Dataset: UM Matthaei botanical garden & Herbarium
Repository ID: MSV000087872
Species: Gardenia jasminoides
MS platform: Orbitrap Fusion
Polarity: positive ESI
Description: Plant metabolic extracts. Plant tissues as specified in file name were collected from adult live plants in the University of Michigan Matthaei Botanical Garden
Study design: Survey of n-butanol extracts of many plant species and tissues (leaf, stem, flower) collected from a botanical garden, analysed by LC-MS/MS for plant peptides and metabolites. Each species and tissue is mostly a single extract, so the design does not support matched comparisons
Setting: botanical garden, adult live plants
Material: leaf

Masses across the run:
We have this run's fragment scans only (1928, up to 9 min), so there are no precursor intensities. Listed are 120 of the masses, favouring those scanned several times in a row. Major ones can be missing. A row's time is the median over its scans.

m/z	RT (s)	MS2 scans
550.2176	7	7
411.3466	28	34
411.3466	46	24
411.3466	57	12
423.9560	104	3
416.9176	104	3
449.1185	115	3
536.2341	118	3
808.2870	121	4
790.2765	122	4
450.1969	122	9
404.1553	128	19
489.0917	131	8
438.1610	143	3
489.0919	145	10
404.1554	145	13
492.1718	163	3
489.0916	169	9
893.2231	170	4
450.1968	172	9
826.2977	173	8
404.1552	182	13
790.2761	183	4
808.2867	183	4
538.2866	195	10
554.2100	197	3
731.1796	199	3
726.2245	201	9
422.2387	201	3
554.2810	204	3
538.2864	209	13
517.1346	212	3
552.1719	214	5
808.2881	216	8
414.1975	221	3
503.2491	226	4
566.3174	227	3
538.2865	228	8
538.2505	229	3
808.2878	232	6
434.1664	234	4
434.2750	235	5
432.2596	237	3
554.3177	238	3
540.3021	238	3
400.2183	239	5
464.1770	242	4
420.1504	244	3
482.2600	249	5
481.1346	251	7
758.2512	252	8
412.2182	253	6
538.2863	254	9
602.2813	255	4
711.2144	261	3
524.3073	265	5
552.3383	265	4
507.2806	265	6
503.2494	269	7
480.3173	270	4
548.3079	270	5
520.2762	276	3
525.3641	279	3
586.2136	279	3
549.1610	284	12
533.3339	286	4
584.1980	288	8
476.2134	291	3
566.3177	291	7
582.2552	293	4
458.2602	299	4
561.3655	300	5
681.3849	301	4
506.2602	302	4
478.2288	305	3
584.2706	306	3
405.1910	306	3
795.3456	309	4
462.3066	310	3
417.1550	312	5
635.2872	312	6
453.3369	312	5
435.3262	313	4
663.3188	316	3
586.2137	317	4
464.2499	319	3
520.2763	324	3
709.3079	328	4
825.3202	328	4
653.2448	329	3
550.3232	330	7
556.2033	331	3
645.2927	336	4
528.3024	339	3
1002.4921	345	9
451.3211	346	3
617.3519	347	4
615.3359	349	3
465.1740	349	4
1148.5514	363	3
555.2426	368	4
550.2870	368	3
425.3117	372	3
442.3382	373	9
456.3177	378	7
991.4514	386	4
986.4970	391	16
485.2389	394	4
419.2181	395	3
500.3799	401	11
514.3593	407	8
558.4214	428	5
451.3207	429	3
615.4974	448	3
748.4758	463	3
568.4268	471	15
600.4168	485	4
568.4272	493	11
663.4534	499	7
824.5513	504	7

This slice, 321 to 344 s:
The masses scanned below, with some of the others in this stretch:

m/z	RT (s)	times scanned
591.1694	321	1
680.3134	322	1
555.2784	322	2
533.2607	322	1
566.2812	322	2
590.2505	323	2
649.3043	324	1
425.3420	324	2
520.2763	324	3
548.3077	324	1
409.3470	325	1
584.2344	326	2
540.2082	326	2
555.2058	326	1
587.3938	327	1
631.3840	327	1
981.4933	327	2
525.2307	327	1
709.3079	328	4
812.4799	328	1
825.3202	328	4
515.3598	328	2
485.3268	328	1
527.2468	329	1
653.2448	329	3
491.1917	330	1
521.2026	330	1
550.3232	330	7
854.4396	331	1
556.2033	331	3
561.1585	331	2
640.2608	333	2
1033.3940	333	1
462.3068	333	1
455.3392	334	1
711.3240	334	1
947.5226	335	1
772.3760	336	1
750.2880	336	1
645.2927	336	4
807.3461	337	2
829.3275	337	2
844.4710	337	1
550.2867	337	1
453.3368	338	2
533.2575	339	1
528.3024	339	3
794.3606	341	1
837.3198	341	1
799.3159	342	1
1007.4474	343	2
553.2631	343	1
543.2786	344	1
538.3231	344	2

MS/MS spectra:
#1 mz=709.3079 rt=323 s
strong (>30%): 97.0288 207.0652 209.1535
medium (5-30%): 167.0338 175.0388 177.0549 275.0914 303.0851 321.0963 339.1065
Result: Ion formula C35H49O15+; adduct and structure open. Confidence 0.98.
Peak assignments: 339.1065 C16H19O8+; 321.0963 C16H17O7+; 275.0914 C15H15O5+; 209.1535 C13H21O2+; 207.0652 C11H11O4+; 177.0549 C10H9O3+; 175.0388 C10H7O3+; 167.0338 C8H7O4+; 97.0288 C5H5O2+

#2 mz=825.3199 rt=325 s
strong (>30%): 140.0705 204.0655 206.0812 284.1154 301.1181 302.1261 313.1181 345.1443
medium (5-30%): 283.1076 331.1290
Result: By mass alone: 140.0705 C7H10NO2+. Formula: undetermined. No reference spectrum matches.

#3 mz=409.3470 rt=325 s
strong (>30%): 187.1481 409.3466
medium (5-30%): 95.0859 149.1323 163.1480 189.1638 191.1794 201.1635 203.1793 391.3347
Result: Ion formula C29H45O+; adduct and structure open. Possibly formed in the source. Confidence 1.00.
Peak assignments: 409.3466 C29H45O+ (precursor); 391.3347 C29H43+ loss of H2O; 203.1793 C15H23+; 201.1635 C15H21+; 191.1794 C14H23+; 189.1638 C14H21+; 187.1481 C14H19+; 163.1480 C12H19+; 149.1323 C11H17+; 95.0859 C7H11+

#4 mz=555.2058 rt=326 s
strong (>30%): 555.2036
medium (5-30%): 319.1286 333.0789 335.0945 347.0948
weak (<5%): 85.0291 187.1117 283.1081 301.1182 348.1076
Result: Best ion formula, uncertain: C24H36NaO13+. Confidence 0.61.
Peak assignments: 555.2036 C24H36NaO13+ (precursor); 347.0948 C12H20NaO10+; 335.0945 C11H20NaO10+; 333.0789 C11H18NaO10+; 187.1117 C13H15O+; 85.0291 C4H5O2+

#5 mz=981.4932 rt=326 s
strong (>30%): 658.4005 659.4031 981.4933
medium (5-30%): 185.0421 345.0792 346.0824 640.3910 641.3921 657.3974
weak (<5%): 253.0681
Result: Ion formula C48H76NaO19+; adduct and structure open. The selected precursor is its M+2 isotope peak.

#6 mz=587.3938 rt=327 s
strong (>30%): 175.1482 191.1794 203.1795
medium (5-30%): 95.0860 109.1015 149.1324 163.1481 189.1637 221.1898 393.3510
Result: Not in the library, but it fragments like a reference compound (CC(=O)OCC1(C)C(OC(C)=O)CCC2(C)CC3CCC4=C(CC(=O)C5C4(C)CCC(OC(C)=O)C5(C)C)CC3(C)CC21) offset by -12.0000 = -C. That gives C35H54O7 ([M+H]+). The scaffold is a hypothesis.
Peak assignments: 393.3510 C29H45+; 203.1795 C15H23+; 191.1794 C14H23+; 189.1637 C14H21+; 175.1482 C13H19+; 163.1481 C12H19+; 149.1324 C11H17+; 109.1015 C8H13+; 95.0860 C7H11+

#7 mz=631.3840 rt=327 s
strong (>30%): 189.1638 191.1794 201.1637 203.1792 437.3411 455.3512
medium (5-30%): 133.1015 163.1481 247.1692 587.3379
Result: [M+H-H2O]+ of C36H56O10; a weak lead is CC1(C)CC(O)C2(C(=O)O)CCC3(C)C(=CCC4C5(C)CCC(OC6OC(C(=O)O)C(O)C(O)C6O)C(C)(C)C5CCC43C)C2C1 or something close to it. Confidence 0.51.
Peak assignments: 455.3512 C30H47O3+; 437.3411 C30H45O2+; 247.1692 C16H23O2+; 203.1792 C15H23+; 201.1637 C15H21+; 191.1794 C14H23+; 189.1638 C14H21+; 163.1481 C12H19+; 133.1015 C10H13+

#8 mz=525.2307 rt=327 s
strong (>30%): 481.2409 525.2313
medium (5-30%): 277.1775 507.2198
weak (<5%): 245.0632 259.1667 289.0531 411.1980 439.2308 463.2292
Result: Likely formula C24H38O11 ([M+Na]+, ion C24H38NaO11+). This scan alone may not settle the call. Confidence 0.91.
Peak assignments: 525.2313 C24H38NaO11+ (precursor); 507.2198 C24H36NaO10+ loss of H2O; 481.2409 C23H38NaO9+ loss of CO2; 463.2292 C23H36NaO8+ loss of CH2O3; 439.2308 C21H36NaO8+ loss of C3H2O3; 411.1980 C19H32NaO8+; 289.0531 C9H14NaO9+; 277.1775 C15H26NaO3+; 259.1667 C15H24NaO2+; 245.0632 C8H14NaO7+

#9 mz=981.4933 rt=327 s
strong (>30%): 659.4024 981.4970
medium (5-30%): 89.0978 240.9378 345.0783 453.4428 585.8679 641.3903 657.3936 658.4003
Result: Likely formula C48H76O19 ([M+Na]+, ion C48H76NaO19+). The selected precursor is its M+2 isotope peak. Confidence 0.78.

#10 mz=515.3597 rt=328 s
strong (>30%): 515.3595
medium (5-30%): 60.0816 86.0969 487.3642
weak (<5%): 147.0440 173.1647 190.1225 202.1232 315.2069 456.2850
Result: Ion formula C29H47N4O4+; adduct and structure open. Confidence 0.97. Class: Carboxylic acids and derivatives.
Possible structures for C29H47N4O4 [M]+ (probability): CC(C)CC1NC(=O)C(NC(=O)C(CC(C)C)[N+](C)(C)C)C(C(C)C)Oc2ccc(cc2)C=CNC1=O 0.13; not listed 0.87
Peak assignments: 515.3595 C29H47N4O4+ (precursor); 487.3642 C28H47N4O3+ loss of CO; 456.2850 C26H38N3O4+ loss of C3H9N; 315.2069 C19H27N2O2+; 202.1232 C13H16NO+; 190.1225 C12H16NO+; 173.1647 C9H21N2O+; 147.0440 C9H7O2+; 86.0969 C5H12N+; 60.0816 C3H10N+

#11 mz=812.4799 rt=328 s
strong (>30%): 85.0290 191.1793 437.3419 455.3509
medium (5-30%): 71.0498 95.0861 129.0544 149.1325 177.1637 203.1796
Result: Likely formula C42H66O14 ([M+NH4]+, ion C42H70NO14+). Confidence 0.95.
Peak assignments: 455.3509 C30H47O3+; 437.3419 C30H45O2+; 203.1796 C15H23+; 191.1793 C14H23+; 177.1637 C13H21+; 149.1325 C11H17+; 129.0544 C6H9O3+; 95.0861 C7H11+; 85.0290 C4H5O2+; 71.0498 C4H7O+

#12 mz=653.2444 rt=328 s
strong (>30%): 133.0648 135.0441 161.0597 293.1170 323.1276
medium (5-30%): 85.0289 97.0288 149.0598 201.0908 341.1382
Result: Ion formula C31H41O15+; adduct and structure open. Confidence 1.00. Class: Lignan glycosides.
Peak assignments: 341.1382 C20H21O5+; 323.1276 C20H19O4+; 293.1170 C19H17O3+; 201.0908 C13H13O2+; 161.0597 C10H9O2+; 149.0598 C9H9O2+; 135.0441 C8H7O2+; 133.0648 C9H9O+; 97.0288 C5H5O2+; 85.0289 C4H5O2+

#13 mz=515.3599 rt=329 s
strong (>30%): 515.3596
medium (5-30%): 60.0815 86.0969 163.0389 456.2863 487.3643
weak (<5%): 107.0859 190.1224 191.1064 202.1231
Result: Likely formula C29H46N4O4 ([M+H]+, ion C29H47N4O4+). Confidence 0.82.
Peak assignments: 515.3596 C29H47N4O4+ (precursor); 487.3643 C28H47N4O3+ loss of CO; 456.2863 C26H38N3O4+ loss of C3H9N; 202.1231 C13H16NO+; 191.1064 C12H15O2+; 190.1224 C12H16NO+; 163.0389 C9H7O3+; 107.0859 C8H11+; 86.0969 C5H12N+; 60.0815 C3H10N+

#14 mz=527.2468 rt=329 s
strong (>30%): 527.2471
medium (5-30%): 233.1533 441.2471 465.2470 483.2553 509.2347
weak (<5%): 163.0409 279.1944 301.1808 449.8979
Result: Likely formula C24H40O11 ([M+Na]+, ion C24H40NaO11+). Confidence 0.79.
Peak assignments: 527.2471 C24H40NaO11+ (precursor); 509.2347 C24H38NaO10+ loss of H2O; 483.2553 C23H40NaO9+ loss of CO2; 465.2470 C23H38NaO8+ loss of CH2O3; 441.2471 C21H38NaO8+ loss of C3H2O3; 233.1533 C15H21O2+

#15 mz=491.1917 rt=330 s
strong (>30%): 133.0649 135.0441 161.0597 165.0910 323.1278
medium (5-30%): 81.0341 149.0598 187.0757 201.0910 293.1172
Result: Best ion formula, uncertain: C25H31O10+. Confidence 0.83.
Peak assignments: 323.1278 C20H19O4+; 293.1172 C19H17O3+; 201.0910 C13H13O2+; 187.0757 C12H11O2+; 165.0910 C10H13O2+; 161.0597 C10H9O2+; 149.0598 C9H9O2+; 135.0441 C8H7O2+; 133.0649 C9H9O+; 81.0341 C5H5O+

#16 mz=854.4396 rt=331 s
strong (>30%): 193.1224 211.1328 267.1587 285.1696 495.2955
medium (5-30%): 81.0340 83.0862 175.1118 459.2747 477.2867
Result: Best ion formula, uncertain: C39H68NO19+. Confidence 0.68.
Peak assignments: 495.2955 C27H43O8+; 459.2747 C27H39O6+; 285.1696 C15H25O5+; 267.1587 C15H23O4+; 211.1328 C12H19O3+; 193.1224 C12H17O2+; 175.1118 C12H15O+; 83.0862 C6H11+; 81.0340 C5H5O+

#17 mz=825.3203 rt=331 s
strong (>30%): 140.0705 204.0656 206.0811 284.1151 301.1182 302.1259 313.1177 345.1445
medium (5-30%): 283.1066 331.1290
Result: By mass alone: 140.0705 C7H10NO2+. Formula: undetermined. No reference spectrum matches.

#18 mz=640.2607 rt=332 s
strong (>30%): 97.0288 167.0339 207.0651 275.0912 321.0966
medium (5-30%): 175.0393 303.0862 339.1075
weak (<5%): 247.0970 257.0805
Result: Likely formula C30H38O14 ([M+NH4]+, ion C30H42NO14+). Confidence 0.98. Class: Cinnamic acids and derivatives.
Possible structures for C30H38O14 [M+NH4]+ (probability): COc1cc(C=CC(=O)OCC2(O)COC(OCC3OC(OCCc4ccccc4)C(O)C(O)C3O)C2O)cc(OC)c1O (in silico) 0.11; not listed 0.89
Peak assignments: 339.1075 C16H19O8+; 321.0966 C16H17O7+; 303.0862 C16H15O6+; 275.0912 C15H15O5+; 257.0805 C15H13O4+; 247.0970 C14H15O4+; 207.0651 C11H11O4+; 175.0393 C10H7O3+; 167.0339 C8H7O4+; 97.0288 C5H5O2+

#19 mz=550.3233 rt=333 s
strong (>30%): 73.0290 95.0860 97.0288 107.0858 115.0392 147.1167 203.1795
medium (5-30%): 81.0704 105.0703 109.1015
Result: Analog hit: a known compound | CC(O)C=CC1C(C)CC(OC2OC(COC3OCC(O)(CO)C3O)C(O)C(O)C2O)CC1(C)C | [M+NH4]+ | delta +26.0157 | +C2H2. Ion C26H48NO11+, neutral C26H44O11. Likely change: C2H2 more (two carbons and a double bond). Treat the relationship as a lead only.
Peak assignments: 203.1795 C15H23+; 147.1167 C11H15+; 115.0392 C5H7O3+; 109.1015 C8H13+; 107.0858 C8H11+; 105.0703 C8H9+; 97.0288 C5H5O2+; 95.0860 C7H11+; 81.0704 C6H9+

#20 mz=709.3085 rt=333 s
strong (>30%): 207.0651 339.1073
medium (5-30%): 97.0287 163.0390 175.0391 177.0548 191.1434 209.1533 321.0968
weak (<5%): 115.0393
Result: Likely formula C35H48O15 ([M+H]+, ion C35H49O15+). Confidence 0.93.
Possible structures for C35H48O15 [M+H]+ (probability): COc1cc(C=CC(=O)OCC2(O)COC(OC3C(OC(C)C=CC4C(C)=CC(=O)CC4(C)C)OC(CO)C(O)C3O)C2O)cc(OC)c1O (in silico) 0.15; not listed 0.85
Peak assignments: 339.1073 C16H19O8+; 321.0968 C16H17O7+; 209.1533 C13H21O2+; 207.0651 C11H11O4+; 191.1434 C13H19O+; 177.0548 C10H9O3+; 175.0391 C10H7O3+; 163.0390 C9H7O3+; 115.0393 C5H7O3+; 97.0287 C5H5O2+

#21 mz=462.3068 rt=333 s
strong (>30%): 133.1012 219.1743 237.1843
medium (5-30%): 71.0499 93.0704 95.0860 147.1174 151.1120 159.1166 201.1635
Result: Likely formula C23H40O8 ([M+NH4]+, ion C23H44NO8+). Confidence 0.74.
Peak assignments: 237.1843 C15H25O2+; 219.1743 C15H23O+; 201.1635 C15H21+; 159.1166 C12H15+; 151.1120 C10H15O+; 147.1174 C11H15+; 133.1012 C10H13+; 95.0860 C7H11+; 93.0704 C7H9+; 71.0499 C4H7O+

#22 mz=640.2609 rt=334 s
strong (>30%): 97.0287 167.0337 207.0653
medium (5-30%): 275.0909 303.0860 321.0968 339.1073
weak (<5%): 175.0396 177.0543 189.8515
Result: Likely formula C30H38O14 ([M+NH4]+, ion C30H42NO14+). Confidence 0.98. Class: Cinnamic acids and derivatives.
Possible structures for C30H38O14 [M+NH4]+ (probability): COc1cc(C=CC(=O)OCC2(O)COC(OCC3OC(OCCc4ccccc4)C(O)C(O)C3O)C2O)cc(OC)c1O (in silico) 0.11; not listed 0.89
Peak assignments: 339.1073 C16H19O8+; 321.0968 C16H17O7+; 303.0860 C16H15O6+; 275.0909 C15H15O5+; 207.0653 C11H11O4+; 177.0543 C10H9O3+; 175.0396 C10H7O3+; 167.0337 C8H7O4+; 97.0287 C5H5O2+

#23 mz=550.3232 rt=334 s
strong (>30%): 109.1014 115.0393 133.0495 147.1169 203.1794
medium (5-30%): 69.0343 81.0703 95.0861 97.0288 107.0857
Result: Likely formula C26H44O11 ([M+NH4]+, ion C26H48NO11+). Confidence 0.98. Class: Prenol lipids.
Peak assignments: 203.1794 C15H23+; 147.1169 C11H15+; 133.0495 C5H9O4+; 115.0393 C5H7O3+; 109.1014 C8H13+; 107.0857 C8H11+; 97.0288 C5H5O2+; 95.0861 C7H11+; 81.0703 C6H9+; 69.0343 C4H5O+

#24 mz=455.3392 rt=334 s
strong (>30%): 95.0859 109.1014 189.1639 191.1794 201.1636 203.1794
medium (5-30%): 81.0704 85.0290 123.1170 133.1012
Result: By mass alone: 133.1012 C10H13+, 123.1170 C9H15+, 109.1014 C8H13+, 95.0859 C7H11+, 85.0290 C4H5O2+, 81.0704 C6H9+. Formula: undetermined. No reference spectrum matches.

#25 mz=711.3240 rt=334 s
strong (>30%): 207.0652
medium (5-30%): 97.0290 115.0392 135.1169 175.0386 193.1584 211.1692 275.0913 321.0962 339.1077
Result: Best ion formula, uncertain: C35H51O15+. Confidence 0.61.
Peak assignments: 339.1077 C16H19O8+; 321.0962 C16H17O7+; 275.0913 C15H15O5+; 211.1692 C13H23O2+; 207.0652 C11H11O4+; 193.1584 C13H21O+; 175.0386 C10H7O3+; 135.1169 C10H15+; 115.0392 C5H7O3+; 97.0290 C5H5O2+

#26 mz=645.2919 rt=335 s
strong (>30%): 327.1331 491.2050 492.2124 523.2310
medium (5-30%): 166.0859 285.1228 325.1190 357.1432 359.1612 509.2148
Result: Likely formula C35H40N4O8 ([M+H]+, ion C35H41N4O8+). Confidence 0.99. Class: Tetrapyrroles and derivatives.
Peak assignments: 509.2148 C27H31N3O7+•; 492.2124 C27H30N3O6+; 359.1612 C19H23N2O5+; 327.1331 C18H19N2O4+; 325.1190 C18H17N2O4+; 285.1228 C16H17N2O3+; 166.0859 C9H12NO2+

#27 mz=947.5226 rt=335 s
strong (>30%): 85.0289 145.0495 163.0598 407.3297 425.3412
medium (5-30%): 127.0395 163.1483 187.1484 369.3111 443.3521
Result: Likely formula C47H78O19 ([M+H]+, ion C47H79O19+). Confidence 0.97. Class: Steroids and steroid derivatives.
Peak assignments: 443.3521 C29H47O3+; 425.3412 C29H45O2+; 407.3297 C29H43O+; 187.1484 C14H19+; 163.1483 C12H19+; 163.0598 C6H11O5+; 145.0495 C6H9O4+; 127.0395 C6H7O3+; 85.0289 C4H5O2+

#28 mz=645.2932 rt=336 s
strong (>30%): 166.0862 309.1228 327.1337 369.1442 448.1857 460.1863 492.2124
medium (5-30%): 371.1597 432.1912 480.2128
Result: [M+H]+ of C35H40N4O8; a weak lead is C=CC1=C(C)C(CC2=NC(=C3c4[nH]c(Cc5[nH]c(C=O)c(C)c5CCO)c(C)c4C(=O)C3C(=O)OC)C(CCC(=O)O)C2C)NC1=O or something close to it. Confidence 0.51. Class: Tetrapyrroles and derivatives.
Possible structures for C35H40N4O8 [M+H]+ (probability): C=CC1=C(C)C(CC2=NC(=C3c4[nH]c(Cc5[nH]c(C=O)c(C)c5CCO)c(C)c4C(=O)C3C(=O)OC)C(CCC(=O)O)C2C)NC1=O 0.30; not listed 0.70
Peak assignments: 492.2124 C27H30N3O6+; 480.2128 C26H30N3O6+; 460.1863 C26H26N3O5+; 448.1857 C25H26N3O5+; 432.1912 C25H26N3O4+; 371.1597 C20H23N2O5+; 369.1442 C20H21N2O5+; 327.1337 C18H19N2O4+; 309.1228 C18H17N2O3+; 166.0862 C9H12NO2+

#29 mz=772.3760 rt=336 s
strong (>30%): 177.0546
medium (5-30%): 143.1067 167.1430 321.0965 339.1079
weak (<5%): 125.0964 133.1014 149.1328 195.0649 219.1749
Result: Best ion formula, uncertain: C37H58NO16+. Confidence 0.64.
Peak assignments: 339.1079 C16H19O8+; 321.0965 C16H17O7+; 177.0546 C10H9O3+; 167.1430 C11H19O+; 143.1067 C8H15O2+; 133.1014 C10H13+; 125.0964 C8H13O+

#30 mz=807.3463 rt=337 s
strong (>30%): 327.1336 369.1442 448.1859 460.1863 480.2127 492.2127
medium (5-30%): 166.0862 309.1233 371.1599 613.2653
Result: [M+H]+ of C41H50N4O13; a weak lead is C=CC1=C(C)C(Cc2[nH]c(C3c4[nH]c(Cc5[nH]c(C=O)c(C)c5CCOC5OC(CO)C(O)C(O)C5O)c(C)c4C(=O)C3C(=O)OC)c(CCC(=O)O)c2C)NC1=O or something close to it. Confidence 0.58. Class: Tetrapyrroles and derivatives.
Peak assignments: 492.2127 C27H30N3O6+; 480.2127 C26H30N3O6+; 460.1863 C26H26N3O5+; 448.1859 C25H26N3O5+; 371.1599 C20H23N2O5+; 369.1442 C20H21N2O5+; 327.1336 C18H19N2O4+; 309.1233 C18H17N2O3+; 166.0862 C9H12NO2+

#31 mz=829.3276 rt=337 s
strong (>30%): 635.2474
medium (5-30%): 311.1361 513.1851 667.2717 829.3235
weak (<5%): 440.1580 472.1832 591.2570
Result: Comes out with scan 30, and together they fit one molecule, C41H50N4O13, as [M+H]+ there and [M+Na]+ here. [M+Na]+ of C41H50N4O13; a weak lead is C=CC1=C(C)C(Cc2[nH]c(C3c4[nH]c(Cc5[nH]c(C=O)c(C)c5CCOC5OC(CO)C(O)C(O)C5O)c(C)c4C(=O)C3C(=O)OC)c(CCC(=O)O)c2C)NC1=O or something close to it. Confidence 0.52. Class: Tetrapyrroles and derivatives.
Possible structures for C41H50N4O13 [M+Na]+ (probability): C=CC1=C(C)C(Cc2[nH]c(C3c4[nH]c(Cc5[nH]c(C=O)c(C)c5CCOC5OC(CO)C(O)C(O)C5O)c(C)c4C(=O)C3C(=O)OC)c(CCC(=O)O)c2C)NC1=O 0.33; C=CC1=C(C)C(Cc2[nH]c(C3c4[nH]c(Cc5[nH]c(C=O)c(C)c5CCO)c(C)c4C(=O)C3C(=O)OC)c(CCC(=O)OC3OC(CO)C(O)C(O)C3O)c2C)NC1=O (in silico) 0.03; not listed 0.64

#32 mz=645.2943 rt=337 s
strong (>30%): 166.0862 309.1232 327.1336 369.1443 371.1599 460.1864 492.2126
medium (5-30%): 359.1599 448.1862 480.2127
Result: [M+H]+ of C35H40N4O8; a weak lead is C=CC1=C(C)C(CC2=NC(=C3c4[nH]c(Cc5[nH]c(C=O)c(C)c5CCO)c(C)c4C(=O)C3C(=O)OC)C(CCC(=O)O)C2C)NC1=O or something close to it. Confidence 0.51. Class: Tetrapyrroles and derivatives.
Possible structures for C35H40N4O8 [M+H]+ (probability): C=CC1=C(C)C(CC2=NC(=C3c4[nH]c(Cc5[nH]c(C=O)c(C)c5CCO)c(C)c4C(=O)C3C(=O)OC)C(CCC(=O)O)C2C)NC1=O 0.30; not listed 0.70
Peak assignments: 492.2126 C27H30N3O6+; 480.2127 C26H30N3O6+; 460.1864 C26H26N3O5+; 448.1862 C25H26N3O5+; 371.1599 C20H23N2O5+; 369.1443 C20H21N2O5+; 359.1599 C19H23N2O5+; 327.1336 C18H19N2O4+; 309.1232 C18H17N2O3+; 166.0862 C9H12NO2+

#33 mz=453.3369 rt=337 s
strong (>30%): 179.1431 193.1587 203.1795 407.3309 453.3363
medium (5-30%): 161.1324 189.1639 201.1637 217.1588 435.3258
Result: Ion formula C30H45O3+; adduct and structure open. Confidence 1.00. Class: Prenol lipids. Possibly formed in the source.
Peak assignments: 453.3363 C30H45O3+ (precursor); 435.3258 C30H43O2+ loss of H2O; 407.3309 C29H43O+ loss of CH2O2; 217.1588 C15H21O+; 203.1795 C15H23+; 201.1637 C15H21+; 193.1587 C13H21O+; 189.1639 C14H21+; 179.1431 C12H19O+; 161.1324 C12H17+

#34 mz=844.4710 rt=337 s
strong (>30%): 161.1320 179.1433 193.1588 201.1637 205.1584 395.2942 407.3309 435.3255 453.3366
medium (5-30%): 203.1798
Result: Likely formula C42H66O16 ([M+NH4]+, ion C42H70NO16+). Confidence 0.91.
Peak assignments: 453.3366 C30H45O3+; 435.3255 C30H43O2+; 407.3309 C29H43O+; 395.2942 C27H39O2+; 205.1584 C14H21O+; 203.1798 C15H23+; 201.1637 C15H21+; 193.1588 C13H21O+; 179.1433 C12H19O+; 161.1320 C12H17+

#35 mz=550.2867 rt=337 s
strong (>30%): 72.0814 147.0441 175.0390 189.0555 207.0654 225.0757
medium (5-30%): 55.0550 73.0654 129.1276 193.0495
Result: Ion formula C25H44NO12+; adduct and structure open. Confidence 0.95. Class: Prenol lipids.
Peak assignments: 225.0757 C11H13O5+; 207.0654 C11H11O4+; 193.0495 C10H9O4+; 189.0555 C11H9O3+; 175.0390 C10H7O3+; 147.0441 C9H7O2+; 129.1276 C8H17O+; 73.0654 C4H9O+; 55.0550 C4H7+

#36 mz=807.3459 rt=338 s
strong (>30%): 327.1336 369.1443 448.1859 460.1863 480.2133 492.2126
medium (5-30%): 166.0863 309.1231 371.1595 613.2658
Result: [M+H]+ of C41H50N4O13; a weak lead is C=CC1=C(C)C(Cc2[nH]c(C3c4[nH]c(Cc5[nH]c(C=O)c(C)c5CCOC5OC(CO)C(O)C(O)C5O)c(C)c4C(=O)C3C(=O)OC)c(CCC(=O)O)c2C)NC1=O or something close to it. Confidence 0.59. Class: Tetrapyrroles and derivatives.
Peak assignments: 492.2126 C27H30N3O6+; 480.2133 C26H30N3O6+; 460.1863 C26H26N3O5+; 448.1859 C25H26N3O5+; 371.1595 C20H23N2O5+; 369.1443 C20H21N2O5+; 327.1336 C18H19N2O4+; 309.1231 C18H17N2O3+; 166.0863 C9H12NO2+

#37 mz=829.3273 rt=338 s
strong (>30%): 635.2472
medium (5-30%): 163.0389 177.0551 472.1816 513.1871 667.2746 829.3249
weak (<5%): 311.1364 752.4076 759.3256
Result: Comes out with scan 30, and together they fit one molecule, C41H50N4O13, as [M+H]+ there and [M+Na]+ here. [M+Na]+ of C41H50N4O13; a weak lead is C=CC1=C(C)C(Cc2[nH]c(C3c4[nH]c(Cc5[nH]c(C=O)c(C)c5CCOC5OC(CO)C(O)C(O)C5O)c(C)c4C(=O)C3C(=O)OC)c(CCC(=O)O)c2C)NC1=O or something close to it. Confidence 0.52. Class: Tetrapyrroles and derivatives.
Possible structures for C41H50N4O13 [M+Na]+ (probability): C=CC1=C(C)C(Cc2[nH]c(C3c4[nH]c(Cc5[nH]c(C=O)c(C)c5CCOC5OC(CO)C(O)C(O)C5O)c(C)c4C(=O)C3C(=O)OC)c(CCC(=O)O)c2C)NC1=O 0.33; C=CC1=C(C)C(Cc2[nH]c(C3c4[nH]c(Cc5[nH]c(C=O)c(C)c5CCO)c(C)c4C(=O)C3C(=O)OC)c(CCC(=O)OC3OC(CO)C(O)C(O)C3O)c2C)NC1=O (in silico) 0.03; not listed 0.64
Peak assignments: 829.3249 C41H50N4NaO13+ (precursor); 472.1816 C21H30NO11+; 311.1364 C16H20N2NaO3+; 177.0551 C10H9O3+; 163.0389 C9H7O3+

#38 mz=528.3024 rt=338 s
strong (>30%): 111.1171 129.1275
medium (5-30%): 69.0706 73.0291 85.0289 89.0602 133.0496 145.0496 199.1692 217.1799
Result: Likely formula C23H42O12 ([M+NH4]+, ion C23H46NO12+). Confidence 0.96. Class: Fatty Acyls.
Peak assignments: 217.1799 C12H25O3+; 199.1692 C12H23O2+; 145.0496 C6H9O4+; 133.0496 C5H9O4+; 129.1275 C8H17O+; 111.1171 C8H15+; 89.0602 C4H9O2+; 85.0289 C4H5O2+; 73.0291 C3H5O2+; 69.0706 C5H9+

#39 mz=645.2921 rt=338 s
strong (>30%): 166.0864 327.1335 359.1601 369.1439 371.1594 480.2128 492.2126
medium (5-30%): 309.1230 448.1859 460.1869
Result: [M+H]+ of C35H40N4O8; a weak lead is C=CC1=C(C)C(CC2=NC(=C3c4[nH]c(Cc5[nH]c(C=O)c(C)c5CCO)c(C)c4C(=O)C3C(=O)OC)C(CCC(=O)O)C2C)NC1=O or something close to it. Confidence 0.51. Class: Tetrapyrroles and derivatives.
Possible structures for C35H40N4O8 [M+H]+ (probability): C=CC1=C(C)C(CC2=NC(=C3c4[nH]c(Cc5[nH]c(C=O)c(C)c5CCO)c(C)c4C(=O)C3C(=O)OC)C(CCC(=O)O)C2C)NC1=O 0.30; not listed 0.70
Peak assignments: 492.2126 C27H30N3O6+; 480.2128 C26H30N3O6+; 460.1869 C26H26N3O5+; 448.1859 C25H26N3O5+; 371.1594 C20H23N2O5+; 369.1439 C20H21N2O5+; 359.1601 C19H23N2O5+; 327.1335 C18H19N2O4+; 309.1230 C18H17N2O3+; 166.0864 C9H12NO2+

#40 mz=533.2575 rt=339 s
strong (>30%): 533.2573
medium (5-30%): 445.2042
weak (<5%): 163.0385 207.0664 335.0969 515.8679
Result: Appears at about the same time as scan 38, and together they fit one molecule, C23H42O12, as [M+NH4]+ there and [M+Na]+ here. From this scan alone: Formula: undetermined. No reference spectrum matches.

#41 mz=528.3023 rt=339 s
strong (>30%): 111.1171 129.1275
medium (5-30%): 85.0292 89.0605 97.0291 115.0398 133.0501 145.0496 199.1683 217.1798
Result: Likely formula C23H42O12 ([M+NH4]+, ion C23H46NO12+). Confidence 0.96. Class: Fatty Acyls.
Peak assignments: 217.1798 C12H25O3+; 145.0496 C6H9O4+; 133.0501 C5H9O4+; 129.1275 C8H17O+; 115.0398 C5H7O3+; 111.1171 C8H15+; 97.0291 C5H5O2+; 89.0605 C4H9O2+; 85.0292 C4H5O2+

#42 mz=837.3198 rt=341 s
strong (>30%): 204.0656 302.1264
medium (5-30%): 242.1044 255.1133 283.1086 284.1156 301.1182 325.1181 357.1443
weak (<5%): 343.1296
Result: Best ion formula, uncertain: C41H49N4O15+. Confidence 0.74.
Peak assignments: 357.1443 C19H21N2O5+; 325.1181 C18H17N2O4+; 302.1264 C16H18N2O4+•; 301.1182 C16H17N2O4+; 284.1156 C16H16N2O3+•; 283.1086 C16H15N2O3+; 255.1133 C15H15N2O2+; 204.0656 C11H10NO3+

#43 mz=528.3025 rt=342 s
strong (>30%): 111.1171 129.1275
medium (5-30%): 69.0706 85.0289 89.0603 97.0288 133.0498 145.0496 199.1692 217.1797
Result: Likely formula C23H42O12 ([M+NH4]+, ion C23H46NO12+). Confidence 0.95. Class: Fatty Acyls.
Peak assignments: 217.1797 C12H25O3+; 199.1692 C12H23O2+; 145.0496 C6H9O4+; 133.0498 C5H9O4+; 129.1275 C8H17O+; 111.1171 C8H15+; 97.0288 C5H5O2+; 89.0603 C4H9O2+; 85.0289 C4H5O2+; 69.0706 C5H9+

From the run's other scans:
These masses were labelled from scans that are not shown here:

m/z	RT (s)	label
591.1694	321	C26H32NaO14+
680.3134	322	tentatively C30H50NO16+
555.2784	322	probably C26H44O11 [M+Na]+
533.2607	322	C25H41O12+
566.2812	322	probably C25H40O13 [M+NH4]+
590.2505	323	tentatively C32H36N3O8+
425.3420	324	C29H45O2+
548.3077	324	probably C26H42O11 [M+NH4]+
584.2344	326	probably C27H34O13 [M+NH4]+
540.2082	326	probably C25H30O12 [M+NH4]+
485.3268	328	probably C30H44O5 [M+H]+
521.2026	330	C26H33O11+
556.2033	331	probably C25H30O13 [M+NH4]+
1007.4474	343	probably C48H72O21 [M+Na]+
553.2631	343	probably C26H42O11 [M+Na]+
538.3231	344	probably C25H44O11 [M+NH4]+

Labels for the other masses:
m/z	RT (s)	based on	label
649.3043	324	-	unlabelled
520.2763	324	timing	probably [M+NH4]+ of the molecule that gives 525.2307 (C24H38O11)
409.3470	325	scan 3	C29H45O+
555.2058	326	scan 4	tentatively C24H36NaO13+
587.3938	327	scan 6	probably C35H54O7 [M+H]+
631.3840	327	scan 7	tentatively CC1(C)CC(O)C2(C(=O)O)CCC3(C)C(=CCC4C5(C)CCC(OC6OC(C(=O)O)C(O)C(O)C6O)C(C)(C)C5CCC43C)C2C1 or an isomer, C36H56O10 [M+H-H2O]+
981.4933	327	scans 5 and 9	perhaps an isotope peak of C48H76NaO19+
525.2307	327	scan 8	probably C24H38O11 [M+Na]+
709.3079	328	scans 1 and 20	probably C35H48O15 [M+H]+
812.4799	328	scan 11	probably C42H66O14 [M+NH4]+
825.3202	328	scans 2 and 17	unlabelled
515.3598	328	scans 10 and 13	probably C29H46N4O4 [M+H]+
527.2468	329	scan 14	probably C24H40O11 [M+Na]+
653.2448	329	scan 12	C31H41O15+
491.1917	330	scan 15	tentatively C25H31O10+
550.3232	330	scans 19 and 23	probably C26H44O11 [M+NH4]+
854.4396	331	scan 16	tentatively C39H68NO19+
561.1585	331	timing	probably [M+Na]+ of the molecule that gives 556.2033 (C25H30O13)
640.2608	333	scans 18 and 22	probably C30H38O14 [M+NH4]+
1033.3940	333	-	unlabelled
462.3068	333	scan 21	probably C23H40O8 [M+NH4]+
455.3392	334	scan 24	unlabelled
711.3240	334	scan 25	tentatively C35H51O15+
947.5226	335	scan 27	probably C47H78O19 [M+H]+
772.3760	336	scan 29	tentatively C37H58NO16+
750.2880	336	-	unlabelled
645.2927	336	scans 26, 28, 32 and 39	tentatively C=CC1=C(C)C(CC2=NC(=C3c4[nH]c(Cc5[nH]c(C=O)c(C)c5CCO)c(C)c4C(=O)C3C(=O)OC)C(CCC(=O)O)C2C)NC1=O or an isomer, C35H40N4O8 [M+H]+
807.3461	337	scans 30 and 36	tentatively C=CC1=C(C)C(Cc2[nH]c(C3c4[nH]c(Cc5[nH]c(C=O)c(C)c5CCOC5OC(CO)C(O)C(O)C5O)c(C)c4C(=O)C3C(=O)OC)c(CCC(=O)O)c2C)NC1=O or an isomer, C41H50N4O13 [M+H]+
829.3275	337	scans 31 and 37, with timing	probably [M+Na]+ of the molecule that gives 807.3461 (C41H50N4O13)
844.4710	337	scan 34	probably C42H66O16 [M+NH4]+
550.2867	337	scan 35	C25H44NO12+
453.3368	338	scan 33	C30H45O3+
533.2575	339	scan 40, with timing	probably [M+Na]+ of the molecule that gives 528.3024 (C23H42O12)
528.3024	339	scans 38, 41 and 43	probably C23H42O12 [M+NH4]+
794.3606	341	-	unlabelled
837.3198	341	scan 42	tentatively C41H49N4O15+
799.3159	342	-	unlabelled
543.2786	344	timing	probably [M+Na]+ of the molecule that gives 538.3231 (C25H44O11)

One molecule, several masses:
- At 327 s, 2 masses probably come from one molecule, C24H38O11: 525.2307 [M+Na]+ and 520.2763 [M+NH4]+.
- At 331 s, 2 masses probably come from one molecule, C25H30O13: 556.2033 [M+NH4]+ and 561.1585 [M+Na]+.
- At 337 s, 2 masses probably come from one molecule, tentatively C=CC1=C(C)C(Cc2[nH]c(C3c4[nH]c(Cc5[nH]c(C=O)c(C)c5CCOC5OC(CO)C(O)C(O)C5O)c(C)c4C(=O)C3C(=O)OC)c(CCC(=O)O)c2C)NC1=O or an isomer (C41H50N4O13): 807.3461 [M+H]+ and 829.3275 [M+Na]+.
- At 339 s, 2 masses probably come from one molecule, C23H42O12: 528.3024 [M+NH4]+ and 533.2575 [M+Na]+.
- At 344 s, 2 masses probably come from one molecule, C25H44O11: 538.3231 [M+NH4]+ and 543.2786 [M+Na]+.